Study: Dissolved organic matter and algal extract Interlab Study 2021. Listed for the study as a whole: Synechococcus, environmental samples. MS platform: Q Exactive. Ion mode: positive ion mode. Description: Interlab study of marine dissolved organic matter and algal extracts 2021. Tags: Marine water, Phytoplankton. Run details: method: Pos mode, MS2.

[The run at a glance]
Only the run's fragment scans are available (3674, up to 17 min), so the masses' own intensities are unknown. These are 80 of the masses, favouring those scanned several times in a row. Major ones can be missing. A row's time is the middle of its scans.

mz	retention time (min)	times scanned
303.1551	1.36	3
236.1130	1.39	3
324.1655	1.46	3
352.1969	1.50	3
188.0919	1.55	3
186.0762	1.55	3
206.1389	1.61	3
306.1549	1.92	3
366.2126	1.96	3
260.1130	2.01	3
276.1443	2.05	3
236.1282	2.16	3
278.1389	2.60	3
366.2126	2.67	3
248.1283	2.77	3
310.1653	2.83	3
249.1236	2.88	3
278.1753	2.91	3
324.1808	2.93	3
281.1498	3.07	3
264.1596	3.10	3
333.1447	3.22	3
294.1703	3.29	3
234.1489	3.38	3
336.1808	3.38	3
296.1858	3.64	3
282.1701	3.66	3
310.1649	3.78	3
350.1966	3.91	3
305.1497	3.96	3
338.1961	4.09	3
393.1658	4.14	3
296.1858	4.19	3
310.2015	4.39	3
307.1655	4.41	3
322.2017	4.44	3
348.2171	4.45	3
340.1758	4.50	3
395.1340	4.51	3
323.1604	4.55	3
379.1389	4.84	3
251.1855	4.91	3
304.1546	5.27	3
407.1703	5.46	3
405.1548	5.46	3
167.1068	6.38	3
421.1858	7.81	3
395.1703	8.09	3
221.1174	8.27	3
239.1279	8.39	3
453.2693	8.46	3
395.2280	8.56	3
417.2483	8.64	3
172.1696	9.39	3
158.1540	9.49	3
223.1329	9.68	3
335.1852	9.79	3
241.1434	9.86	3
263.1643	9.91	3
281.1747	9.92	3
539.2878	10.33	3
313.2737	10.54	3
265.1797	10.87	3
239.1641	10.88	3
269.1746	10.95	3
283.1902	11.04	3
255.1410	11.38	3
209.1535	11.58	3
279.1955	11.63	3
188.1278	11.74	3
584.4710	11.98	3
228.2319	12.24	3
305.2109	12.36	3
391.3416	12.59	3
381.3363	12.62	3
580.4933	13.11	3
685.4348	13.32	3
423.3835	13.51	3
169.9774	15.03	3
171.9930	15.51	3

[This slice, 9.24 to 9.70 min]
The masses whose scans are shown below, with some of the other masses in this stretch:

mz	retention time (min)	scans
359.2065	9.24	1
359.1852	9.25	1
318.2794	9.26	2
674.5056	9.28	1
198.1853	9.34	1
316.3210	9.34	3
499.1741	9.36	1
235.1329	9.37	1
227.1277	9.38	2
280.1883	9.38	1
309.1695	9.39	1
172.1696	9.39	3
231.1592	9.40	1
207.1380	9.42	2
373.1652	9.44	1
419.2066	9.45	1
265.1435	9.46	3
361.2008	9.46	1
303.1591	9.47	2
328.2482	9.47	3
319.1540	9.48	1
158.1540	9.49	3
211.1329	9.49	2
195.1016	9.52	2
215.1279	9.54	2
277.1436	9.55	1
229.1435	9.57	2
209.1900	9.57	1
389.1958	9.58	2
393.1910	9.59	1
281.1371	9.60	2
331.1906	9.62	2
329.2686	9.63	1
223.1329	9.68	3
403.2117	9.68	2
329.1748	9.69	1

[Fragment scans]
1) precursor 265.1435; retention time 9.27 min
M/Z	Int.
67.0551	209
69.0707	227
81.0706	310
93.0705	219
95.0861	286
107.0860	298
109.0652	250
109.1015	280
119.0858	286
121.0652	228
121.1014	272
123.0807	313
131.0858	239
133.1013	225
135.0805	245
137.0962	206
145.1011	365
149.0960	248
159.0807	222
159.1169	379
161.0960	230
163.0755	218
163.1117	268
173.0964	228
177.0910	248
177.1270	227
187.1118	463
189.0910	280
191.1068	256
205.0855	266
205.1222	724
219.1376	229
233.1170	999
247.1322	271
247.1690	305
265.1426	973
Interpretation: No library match. No confident formula. Losses from the precursor: CH4O to 233.1170, CH2O2 to 219.1376, C2H4O2 to 205.1222, C6H10O4 to 119.0858. Small ions: 159.1169 C12H15+, 145.1011 C11H13+, 137.0962 C9H13O+, 135.0805 C9H11O+, 131.0858 C10H11+, 121.0652 C8H9O+, 119.0858 C9H11+, 109.1015 C8H13+, 109.0652 C7H9O+, 107.0860 C8H11+, 95.0861 C7H11+, 93.0705 C7H9+, 81.0706 C6H9+.

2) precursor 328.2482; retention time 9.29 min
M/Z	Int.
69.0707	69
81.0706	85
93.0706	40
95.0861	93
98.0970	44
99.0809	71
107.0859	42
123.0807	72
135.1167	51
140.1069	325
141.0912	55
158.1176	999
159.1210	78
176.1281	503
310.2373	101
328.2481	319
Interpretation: [M+H]+ of C18H33NO4; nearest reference CC(C)CC1NC(=O)CCCCCCCC(C)OC(=O)CC1O, or a close isomer.
Assigned peaks:
  m/z 107.0859 C8H11+
  m/z 135.1167 C10H15+
  m/z 140.1069 C8H14NO+
  m/z 158.1176 C8H16NO2+
  m/z 176.1281 C8H18NO3+
  m/z 328.2481 C18H34NO4+ precursor

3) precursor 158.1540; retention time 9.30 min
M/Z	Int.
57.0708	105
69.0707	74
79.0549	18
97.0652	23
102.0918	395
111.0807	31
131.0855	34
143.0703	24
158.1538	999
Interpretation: Ion C9H20NO+, likely [M+H]+ of C9H19NO; structure open. Estimated probability 0.93.
Assigned peaks:
  m/z 57.0708 C4H9+
  m/z 69.0707 C5H9+ loss of C4H11NO
  m/z 79.0549 C6H7+
  m/z 102.0918 C5H12NO+ loss of C4H8
  m/z 158.1538 C9H20NO+ precursor

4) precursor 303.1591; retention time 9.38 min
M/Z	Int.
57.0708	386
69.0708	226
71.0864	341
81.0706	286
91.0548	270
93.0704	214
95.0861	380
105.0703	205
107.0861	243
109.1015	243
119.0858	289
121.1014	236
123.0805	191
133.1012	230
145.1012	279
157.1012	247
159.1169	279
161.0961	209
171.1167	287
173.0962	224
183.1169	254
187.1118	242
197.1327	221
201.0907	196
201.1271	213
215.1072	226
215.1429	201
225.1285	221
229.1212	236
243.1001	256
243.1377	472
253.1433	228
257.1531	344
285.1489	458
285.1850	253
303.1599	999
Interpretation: The ion is C18H23O4+. Estimated probability 0.99.
Assigned peaks:
  m/z 57.0708 C4H9+
  m/z 69.0708 C5H9+
  m/z 71.0864 C5H11+
  m/z 81.0706 C6H9+
  m/z 91.0548 C7H7+
  m/z 93.0704 C7H9+
  m/z 95.0861 C7H11+
  m/z 105.0703 C8H9+
  m/z 107.0861 C8H11+
  m/z 109.1015 C8H13+
  m/z 119.0858 C9H11+
  m/z 145.1012 C11H13+
  m/z 157.1012 C12H13+
  m/z 159.1169 C12H15+
  m/z 161.0961 C11H13O+
  m/z 171.1167 C13H15+
  m/z 173.0962 C12H13O+
  m/z 183.1169 C14H15+
  m/z 187.1118 C13H15O+
  m/z 197.1327 C15H17+
  m/z 201.0907 C13H13O2+
  m/z 201.1271 C14H17O+
  m/z 215.1072 C14H15O2+ loss of C4H8O2
  m/z 215.1429 C15H19O+ loss of C3H4O3
  m/z 225.1285 C16H17O+ loss of C2H6O3
  m/z 243.1377 C16H19O2+ loss of C2H4O2
  m/z 253.1433 C14H21O4+ loss of C4H2
  m/z 285.1489 C18H21O3+ loss of H2O
  m/z 303.1599 C18H23O4+ precursor

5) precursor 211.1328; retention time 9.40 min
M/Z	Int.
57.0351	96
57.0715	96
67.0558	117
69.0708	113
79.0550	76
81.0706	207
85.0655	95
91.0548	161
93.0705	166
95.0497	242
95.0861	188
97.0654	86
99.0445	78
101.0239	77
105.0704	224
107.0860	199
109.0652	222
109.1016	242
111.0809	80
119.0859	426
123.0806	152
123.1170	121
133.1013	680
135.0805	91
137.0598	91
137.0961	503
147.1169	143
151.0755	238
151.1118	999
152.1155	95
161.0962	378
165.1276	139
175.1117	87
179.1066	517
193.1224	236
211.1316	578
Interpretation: Level 4: C12H18O3 | [M+H]+.
Assigned peaks:
  m/z 69.0708 C5H9+
  m/z 79.0550 C6H7+
  m/z 81.0706 C6H9+
  m/z 85.0655 C5H9O+
  m/z 91.0548 C7H7+
  m/z 93.0705 C7H9+
  m/z 95.0497 C6H7O+
  m/z 95.0861 C7H11+
  m/z 97.0654 C6H9O+
  m/z 99.0445 C5H7O2+
  m/z 101.0239 C4H5O3+
  m/z 105.0704 C8H9+
  m/z 107.0860 C8H11+
  m/z 109.0652 C7H9O+
  m/z 109.1016 C8H13+
  m/z 111.0809 C7H11O+
  m/z 119.0859 C9H11+ loss of C3H8O3
  m/z 123.1170 C9H15+ loss of C3H4O3
  m/z 135.0805 C9H11O+ loss of C3H8O2
  m/z 137.0598 C8H9O2+ loss of C4H10O
  m/z 137.0961 C9H13O+ loss of C3H6O2
  m/z 147.1169 C11H15+ loss of CH2O2 + H2O
  m/z 151.0755 C9H11O2+ loss of C3H8O
  m/z 151.1118 C10H15O+ loss of C2H4O2
  m/z 161.0962 C11H13O+
  m/z 165.1276 C11H17O+ loss of CH2O2
  m/z 175.1117 C12H15O+ loss of 2 H2O
  m/z 179.1066 C11H15O2+ loss of CH4O
  m/z 193.1224 C12H17O2+ loss of H2O
  m/z 211.1316 C12H19O3+ precursor

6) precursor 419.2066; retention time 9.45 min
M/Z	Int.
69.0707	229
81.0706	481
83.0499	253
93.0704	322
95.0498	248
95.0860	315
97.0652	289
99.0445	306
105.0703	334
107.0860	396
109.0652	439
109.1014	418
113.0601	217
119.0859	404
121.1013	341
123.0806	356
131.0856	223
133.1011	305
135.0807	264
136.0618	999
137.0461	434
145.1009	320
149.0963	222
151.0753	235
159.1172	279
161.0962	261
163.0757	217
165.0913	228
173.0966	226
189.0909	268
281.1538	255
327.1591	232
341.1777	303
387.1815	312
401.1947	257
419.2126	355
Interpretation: The ion is C23H31O7+. Estimated probability 0.99.
Assigned peaks:
  m/z 69.0707 C5H9+
  m/z 81.0706 C6H9+
  m/z 83.0499 C5H7O+
  m/z 93.0704 C7H9+
  m/z 95.0498 C6H7O+
  m/z 95.0860 C7H11+
  m/z 97.0652 C6H9O+
  m/z 99.0445 C5H7O2+
  m/z 105.0703 C8H9+
  m/z 107.0860 C8H11+
  m/z 109.0652 C7H9O+
  m/z 109.1014 C8H13+
  m/z 113.0601 C6H9O2+
  m/z 119.0859 C9H11+
  m/z 131.0856 C10H11+
  m/z 135.0807 C9H11O+
  m/z 145.1009 C11H13+
  m/z 149.0963 C10H13O+
  m/z 151.0753 C9H11O2+
  m/z 159.1172 C12H15+
  m/z 161.0962 C11H13O+
  m/z 163.0757 C10H11O2+
  m/z 165.0913 C10H13O2+
  m/z 173.0966 C12H13O+
  m/z 189.0909 C12H13O2+
  m/z 281.1538 C19H21O2+
  m/z 327.1591 C20H23O4+ loss of C3H8O3
  m/z 387.1815 C22H27O6+ loss of CH4O
  m/z 419.2126 C23H31O7+ precursor

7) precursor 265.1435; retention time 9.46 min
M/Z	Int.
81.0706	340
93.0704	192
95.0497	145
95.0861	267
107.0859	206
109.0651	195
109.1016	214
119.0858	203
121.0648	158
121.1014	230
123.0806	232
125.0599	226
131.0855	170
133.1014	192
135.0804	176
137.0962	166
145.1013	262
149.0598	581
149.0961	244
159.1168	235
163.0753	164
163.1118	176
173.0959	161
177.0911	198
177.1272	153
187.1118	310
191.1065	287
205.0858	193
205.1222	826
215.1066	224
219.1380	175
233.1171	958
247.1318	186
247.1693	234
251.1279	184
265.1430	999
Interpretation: The ion is C15H21O4+. Estimated probability 1.00.
Assigned peaks:
  m/z 81.0706 C6H9+
  m/z 93.0704 C7H9+
  m/z 95.0497 C6H7O+
  m/z 95.0861 C7H11+
  m/z 107.0859 C8H11+
  m/z 109.0651 C7H9O+
  m/z 109.1016 C8H13+
  m/z 119.0858 C9H11+
  m/z 121.0648 C8H9O+
  m/z 125.0599 C7H9O2+
  m/z 131.0855 C10H11+
  m/z 135.0804 C9H11O+
  m/z 137.0962 C9H13O+
  m/z 145.1013 C11H13+
  m/z 149.0598 C9H9O2+
  m/z 149.0961 C10H13O+
  m/z 159.1168 C12H15+
  m/z 163.0753 C10H11O2+
  m/z 163.1118 C11H15O+
  m/z 173.0959 C12H13O+ loss of C3H8O3
  m/z 177.0911 C11H13O2+ loss of C4H8O2
  m/z 177.1272 C12H17O+ loss of C3H4O3
  m/z 187.1118 C13H15O+ loss of C2H6O3
  m/z 191.1065 C12H15O2+ loss of C3H6O2
  m/z 205.0858 C12H13O3+ loss of C3H8O
  m/z 205.1222 C13H17O2+ loss of C2H4O2
  m/z 215.1066 C14H15O2+
  m/z 219.1380 C14H19O2+ loss of CH2O2
  m/z 233.1171 C14H17O3+ loss of CH4O
  m/z 251.1279 C14H19O4+ loss of CH2
  m/z 265.1430 C15H21O4+ precursor

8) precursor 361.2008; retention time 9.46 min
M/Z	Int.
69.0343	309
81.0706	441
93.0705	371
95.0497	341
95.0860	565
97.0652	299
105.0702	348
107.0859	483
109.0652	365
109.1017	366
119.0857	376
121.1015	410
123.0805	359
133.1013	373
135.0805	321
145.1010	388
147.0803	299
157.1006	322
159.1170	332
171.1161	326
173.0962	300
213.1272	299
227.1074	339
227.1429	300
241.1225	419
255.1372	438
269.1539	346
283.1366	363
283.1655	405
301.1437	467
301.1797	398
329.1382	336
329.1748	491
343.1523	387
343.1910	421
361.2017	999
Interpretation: The ion is C21H29O5+. Estimated probability 1.00.
Assigned peaks:
  m/z 69.0343 C4H5O+
  m/z 81.0706 C6H9+
  m/z 93.0705 C7H9+
  m/z 95.0497 C6H7O+
  m/z 95.0860 C7H11+
  m/z 97.0652 C6H9O+
  m/z 105.0702 C8H9+
  m/z 107.0859 C8H11+
  m/z 109.0652 C7H9O+
  m/z 109.1017 C8H13+
  m/z 119.0857 C9H11+
  m/z 135.0805 C9H11O+
  m/z 145.1010 C11H13+
  m/z 147.0803 C10H11O+
  m/z 159.1170 C12H15+
  m/z 173.0962 C12H13O+
  m/z 213.1272 C15H17O+
  m/z 227.1074 C15H15O2+
  m/z 227.1429 C16H19O+
  m/z 241.1225 C16H17O2+
  m/z 269.1539 C18H21O2+ loss of C3H8O3
  m/z 301.1437 C18H21O4+ loss of C3H8O
  m/z 301.1797 C19H25O3+ loss of C2H4O2
  m/z 329.1748 C20H25O4+ loss of CH4O
  m/z 343.1910 C21H27O4+ loss of H2O
  m/z 361.2017 C21H29O5+ precursor

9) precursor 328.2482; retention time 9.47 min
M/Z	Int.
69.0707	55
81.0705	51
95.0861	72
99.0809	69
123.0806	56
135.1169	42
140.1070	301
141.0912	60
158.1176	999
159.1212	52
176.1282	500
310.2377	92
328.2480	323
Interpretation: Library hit: CC(C)CC1NC(=O)CCCCCCCC(C)OC(=O)CC1O; C18H33NO4; [M+H]+.
Assigned peaks:
  m/z 135.1169 C10H15+
  m/z 140.1070 C8H14NO+
  m/z 158.1176 C8H16NO2+
  m/z 176.1282 C8H18NO3+
  m/z 310.2377 C18H32NO3+ loss of H2O
  m/z 328.2480 C18H34NO4+ precursor

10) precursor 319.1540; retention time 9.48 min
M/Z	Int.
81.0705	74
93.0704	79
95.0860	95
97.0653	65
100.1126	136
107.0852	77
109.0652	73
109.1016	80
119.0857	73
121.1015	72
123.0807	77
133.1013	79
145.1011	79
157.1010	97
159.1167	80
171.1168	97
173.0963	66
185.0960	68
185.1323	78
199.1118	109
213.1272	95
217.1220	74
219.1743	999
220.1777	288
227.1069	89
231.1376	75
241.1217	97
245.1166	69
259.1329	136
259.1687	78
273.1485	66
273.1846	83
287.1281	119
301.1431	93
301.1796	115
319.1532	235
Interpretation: The ion is C18H23O5+. Estimated probability 0.98.
Assigned peaks:
  m/z 81.0705 C6H9+
  m/z 93.0704 C7H9+
  m/z 95.0860 C7H11+
  m/z 97.0653 C6H9O+
  m/z 107.0852 C8H11+
  m/z 109.0652 C7H9O+
  m/z 109.1016 C8H13+
  m/z 119.0857 C9H11+
  m/z 145.1011 C11H13+
  m/z 157.1010 C12H13+
  m/z 159.1167 C12H15+
  m/z 171.1168 C13H15+
  m/z 173.0963 C12H13O+
  m/z 185.0960 C13H13O+
  m/z 185.1323 C14H17+
  m/z 199.1118 C14H15O+
  m/z 213.1272 C15H17O+
  m/z 217.1220 C14H17O2+
  m/z 219.1743 C15H23O+ loss of C3O4
  m/z 227.1069 C15H15O2+ loss of C3H8O3
  m/z 259.1329 C16H19O3+ loss of C2H4O2
  m/z 273.1485 C17H21O3+ loss of CH2O2
  m/z 287.1281 C17H19O4+ loss of CH4O
  m/z 319.1532 C18H23O5+ precursor

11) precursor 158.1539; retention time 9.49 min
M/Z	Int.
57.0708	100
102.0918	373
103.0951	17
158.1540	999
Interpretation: Ion C9H20NO+, likely [M+H]+ of C9H19NO; structure open. Estimated probability 0.98.
Assigned peaks:
  m/z 57.0708 C4H9+
  m/z 102.0918 C5H12NO+ loss of C4H8
  m/z 158.1540 C9H20NO+ precursor

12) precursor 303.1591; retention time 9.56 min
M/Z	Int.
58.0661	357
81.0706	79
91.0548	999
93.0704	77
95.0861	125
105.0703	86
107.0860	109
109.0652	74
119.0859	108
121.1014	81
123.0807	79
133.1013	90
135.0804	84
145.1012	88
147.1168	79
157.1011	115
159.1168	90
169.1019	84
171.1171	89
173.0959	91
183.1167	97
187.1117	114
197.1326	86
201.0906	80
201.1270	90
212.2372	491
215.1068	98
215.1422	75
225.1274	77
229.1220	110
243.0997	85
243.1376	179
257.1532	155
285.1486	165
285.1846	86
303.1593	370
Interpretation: The ion is C18H23O4+. Estimated probability 1.00.
Assigned peaks:
  m/z 81.0706 C6H9+
  m/z 91.0548 C7H7+
  m/z 93.0704 C7H9+
  m/z 95.0861 C7H11+
  m/z 105.0703 C8H9+
  m/z 107.0860 C8H11+
  m/z 109.0652 C7H9O+
  m/z 119.0859 C9H11+
  m/z 135.0804 C9H11O+
  m/z 145.1012 C11H13+
  m/z 147.1168 C11H15+
  m/z 157.1011 C12H13+
  m/z 159.1168 C12H15+
  m/z 169.1019 C13H13+
  m/z 171.1171 C13H15+
  m/z 173.0959 C12H13O+
  m/z 183.1167 C14H15+
  m/z 187.1117 C13H15O+
  m/z 197.1326 C15H17+
  m/z 201.1270 C14H17O+
  m/z 215.1068 C14H15O2+ loss of C4H8O2
  m/z 225.1274 C16H17O+ loss of C2H6O3
  m/z 285.1486 C18H21O3+ loss of H2O
  m/z 303.1593 C18H23O4+ precursor

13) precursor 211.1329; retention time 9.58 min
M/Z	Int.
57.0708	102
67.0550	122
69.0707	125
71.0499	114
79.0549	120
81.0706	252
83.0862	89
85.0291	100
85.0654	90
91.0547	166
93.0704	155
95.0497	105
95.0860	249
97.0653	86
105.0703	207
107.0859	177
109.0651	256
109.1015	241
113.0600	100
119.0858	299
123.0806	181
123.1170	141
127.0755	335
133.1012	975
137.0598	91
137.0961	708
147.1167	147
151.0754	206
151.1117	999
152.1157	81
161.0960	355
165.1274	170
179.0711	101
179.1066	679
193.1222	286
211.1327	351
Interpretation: The ion is C12H19O3+. Estimated probability 1.00.
Assigned peaks:
  m/z 57.0708 C4H9+
  m/z 67.0550 C5H7+
  m/z 69.0707 C5H9+
  m/z 71.0499 C4H7O+
  m/z 79.0549 C6H7+
  m/z 81.0706 C6H9+
  m/z 83.0862 C6H11+
  m/z 85.0291 C4H5O2+
  m/z 85.0654 C5H9O+
  m/z 91.0547 C7H7+
  m/z 93.0704 C7H9+
  m/z 95.0497 C6H7O+
  m/z 95.0860 C7H11+
  m/z 97.0653 C6H9O+
  m/z 105.0703 C8H9+
  m/z 107.0859 C8H11+
  m/z 109.0651 C7H9O+
  m/z 109.1015 C8H13+
  m/z 113.0600 C6H9O2+ loss of C6H10O
  m/z 119.0858 C9H11+ loss of C3H8O3
  m/z 123.1170 C9H15+ loss of C3H4O3
  m/z 127.0755 C7H11O2+ loss of C5H8O
  m/z 137.0598 C8H9O2+ loss of C4H10O
  m/z 137.0961 C9H13O+ loss of C3H6O2
  m/z 147.1167 C11H15+ loss of CH2O2 + H2O
  m/z 151.0754 C9H11O2+ loss of C3H8O
  m/z 151.1117 C10H15O+ loss of C2H4O2
  m/z 161.0960 C11H13O+
  m/z 165.1274 C11H17O+ loss of CH2O2
  m/z 179.1066 C11H15O2+ loss of CH4O
  m/z 193.1222 C12H17O2+ loss of H2O
  m/z 211.1327 C12H19O3+ precursor

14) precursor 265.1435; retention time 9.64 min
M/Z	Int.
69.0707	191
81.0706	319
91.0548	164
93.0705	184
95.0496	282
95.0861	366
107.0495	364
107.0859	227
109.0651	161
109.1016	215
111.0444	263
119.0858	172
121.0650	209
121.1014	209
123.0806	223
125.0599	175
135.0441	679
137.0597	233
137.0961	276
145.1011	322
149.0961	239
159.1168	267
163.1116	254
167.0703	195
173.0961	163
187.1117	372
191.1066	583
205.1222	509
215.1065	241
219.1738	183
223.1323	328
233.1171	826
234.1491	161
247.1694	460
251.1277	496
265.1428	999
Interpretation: The ion is C15H21O4+. Estimated probability 1.00.
Assigned peaks:
  m/z 69.0707 C5H9+
  m/z 81.0706 C6H9+
  m/z 91.0548 C7H7+
  m/z 93.0705 C7H9+
  m/z 95.0496 C6H7O+
  m/z 95.0861 C7H11+
  m/z 107.0495 C7H7O+
  m/z 107.0859 C8H11+
  m/z 109.0651 C7H9O+
  m/z 109.1016 C8H13+
  m/z 111.0444 C6H7O2+
  m/z 119.0858 C9H11+
  m/z 121.0650 C8H9O+
  m/z 125.0599 C7H9O2+
  m/z 135.0441 C8H7O2+
  m/z 137.0597 C8H9O2+
  m/z 137.0961 C9H13O+
  m/z 145.1011 C11H13+
  m/z 149.0961 C10H13O+
  m/z 159.1168 C12H15+
  m/z 163.1116 C11H15O+
  m/z 167.0703 C9H11O3+ loss of C6H10O
  m/z 173.0961 C12H13O+ loss of C3H8O3
  m/z 187.1117 C13H15O+ loss of C2H6O3
  m/z 191.1066 C12H15O2+ loss of C3H6O2
  m/z 205.1222 C13H17O2+ loss of C2H4O2
  m/z 215.1065 C14H15O2+
  m/z 233.1171 C14H17O3+ loss of CH4O
  m/z 251.1277 C14H19O4+ loss of CH2
  m/z 265.1428 C15H21O4+ precursor

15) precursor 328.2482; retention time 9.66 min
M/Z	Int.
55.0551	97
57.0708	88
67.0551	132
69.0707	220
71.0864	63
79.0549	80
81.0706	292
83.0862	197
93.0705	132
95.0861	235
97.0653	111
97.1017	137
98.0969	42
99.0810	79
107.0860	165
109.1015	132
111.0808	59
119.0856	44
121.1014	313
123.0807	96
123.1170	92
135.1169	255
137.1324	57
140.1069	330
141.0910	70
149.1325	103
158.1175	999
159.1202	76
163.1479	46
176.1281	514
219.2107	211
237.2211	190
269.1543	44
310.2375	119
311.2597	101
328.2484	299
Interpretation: Ion C18H34NO4+, likely [M+H]+ of C18H33NO4; structure open. Estimated probability 0.78.
Assigned peaks:
  m/z 55.0551 C4H7+
  m/z 57.0708 C4H9+
  m/z 67.0551 C5H7+
  m/z 69.0707 C5H9+
  m/z 71.0864 C5H11+
  m/z 79.0549 C6H7+
  m/z 81.0706 C6H9+
  m/z 83.0862 C6H11+
  m/z 93.0705 C7H9+
  m/z 95.0861 C7H11+
  m/z 97.0653 C6H9O+
  m/z 97.1017 C7H13+
  m/z 98.0969 C6H12N+
  m/z 99.0810 C6H11O+
  m/z 107.0860 C8H11+
  m/z 109.1015 C8H13+
  m/z 111.0808 C7H11O+
  m/z 119.0856 C9H11+
  m/z 123.1170 C9H15+
  m/z 135.1169 C10H15+
  m/z 137.1324 C10H17+
  m/z 140.1069 C8H14NO+
  m/z 141.0910 C8H13O2+
  m/z 149.1325 C11H17+
  m/z 158.1175 C8H16NO2+
  m/z 163.1479 C12H19+
  m/z 176.1281 C8H18NO3+
  m/z 219.2107 C16H27+
  m/z 237.2211 C16H29O+ loss of C2H5NO3
  m/z 310.2375 C18H32NO3+ loss of H2O
  m/z 328.2484 C18H34NO4+ precursor

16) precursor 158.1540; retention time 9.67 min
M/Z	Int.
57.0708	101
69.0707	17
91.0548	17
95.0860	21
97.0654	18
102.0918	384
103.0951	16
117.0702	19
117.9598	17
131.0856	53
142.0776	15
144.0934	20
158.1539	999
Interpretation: Ion C9H20NO+, likely [M+H]+ of C9H19NO; structure open. This scan alone may not settle the call. Estimated probability 0.90.
Assigned peaks:
  m/z 57.0708 C4H9+
  m/z 69.0707 C5H9+ loss of C4H11NO
  m/z 95.0860 C7H11+
  m/z 102.0918 C5H12NO+ loss of C4H8
  m/z 158.1539 C9H20NO+ precursor

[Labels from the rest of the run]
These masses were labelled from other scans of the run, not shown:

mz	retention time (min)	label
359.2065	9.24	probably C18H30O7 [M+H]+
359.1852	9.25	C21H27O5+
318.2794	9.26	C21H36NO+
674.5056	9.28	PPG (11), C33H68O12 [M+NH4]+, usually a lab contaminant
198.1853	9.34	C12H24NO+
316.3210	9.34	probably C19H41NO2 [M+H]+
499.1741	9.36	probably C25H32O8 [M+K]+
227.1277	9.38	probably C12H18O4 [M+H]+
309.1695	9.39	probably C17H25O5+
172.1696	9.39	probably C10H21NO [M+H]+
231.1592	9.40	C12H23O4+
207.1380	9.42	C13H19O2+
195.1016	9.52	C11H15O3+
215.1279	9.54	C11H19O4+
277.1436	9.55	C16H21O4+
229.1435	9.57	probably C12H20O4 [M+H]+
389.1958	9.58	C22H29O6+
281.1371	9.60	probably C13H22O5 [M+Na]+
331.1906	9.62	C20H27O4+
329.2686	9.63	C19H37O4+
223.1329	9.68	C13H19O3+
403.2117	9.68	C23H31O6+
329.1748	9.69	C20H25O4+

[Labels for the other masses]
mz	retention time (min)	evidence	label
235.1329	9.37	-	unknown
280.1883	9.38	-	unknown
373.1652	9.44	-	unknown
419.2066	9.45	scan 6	C23H31O7+
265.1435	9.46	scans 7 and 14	C15H21O4+
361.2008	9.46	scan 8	C21H29O5+
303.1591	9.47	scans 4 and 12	C18H23O4+
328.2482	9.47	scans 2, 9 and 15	putatively CC(C)CC1NC(=O)CCCCCCCC(C)OC(=O)CC1O, C18H33NO4 [M+H]+
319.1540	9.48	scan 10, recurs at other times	C18H23O5+ (perhaps background, or a peak's tail)
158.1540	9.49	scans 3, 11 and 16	probably C9H19NO [M+H]+
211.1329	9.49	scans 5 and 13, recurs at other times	probably C12H18O3 [M+H]+ (perhaps background, or a peak's tail)
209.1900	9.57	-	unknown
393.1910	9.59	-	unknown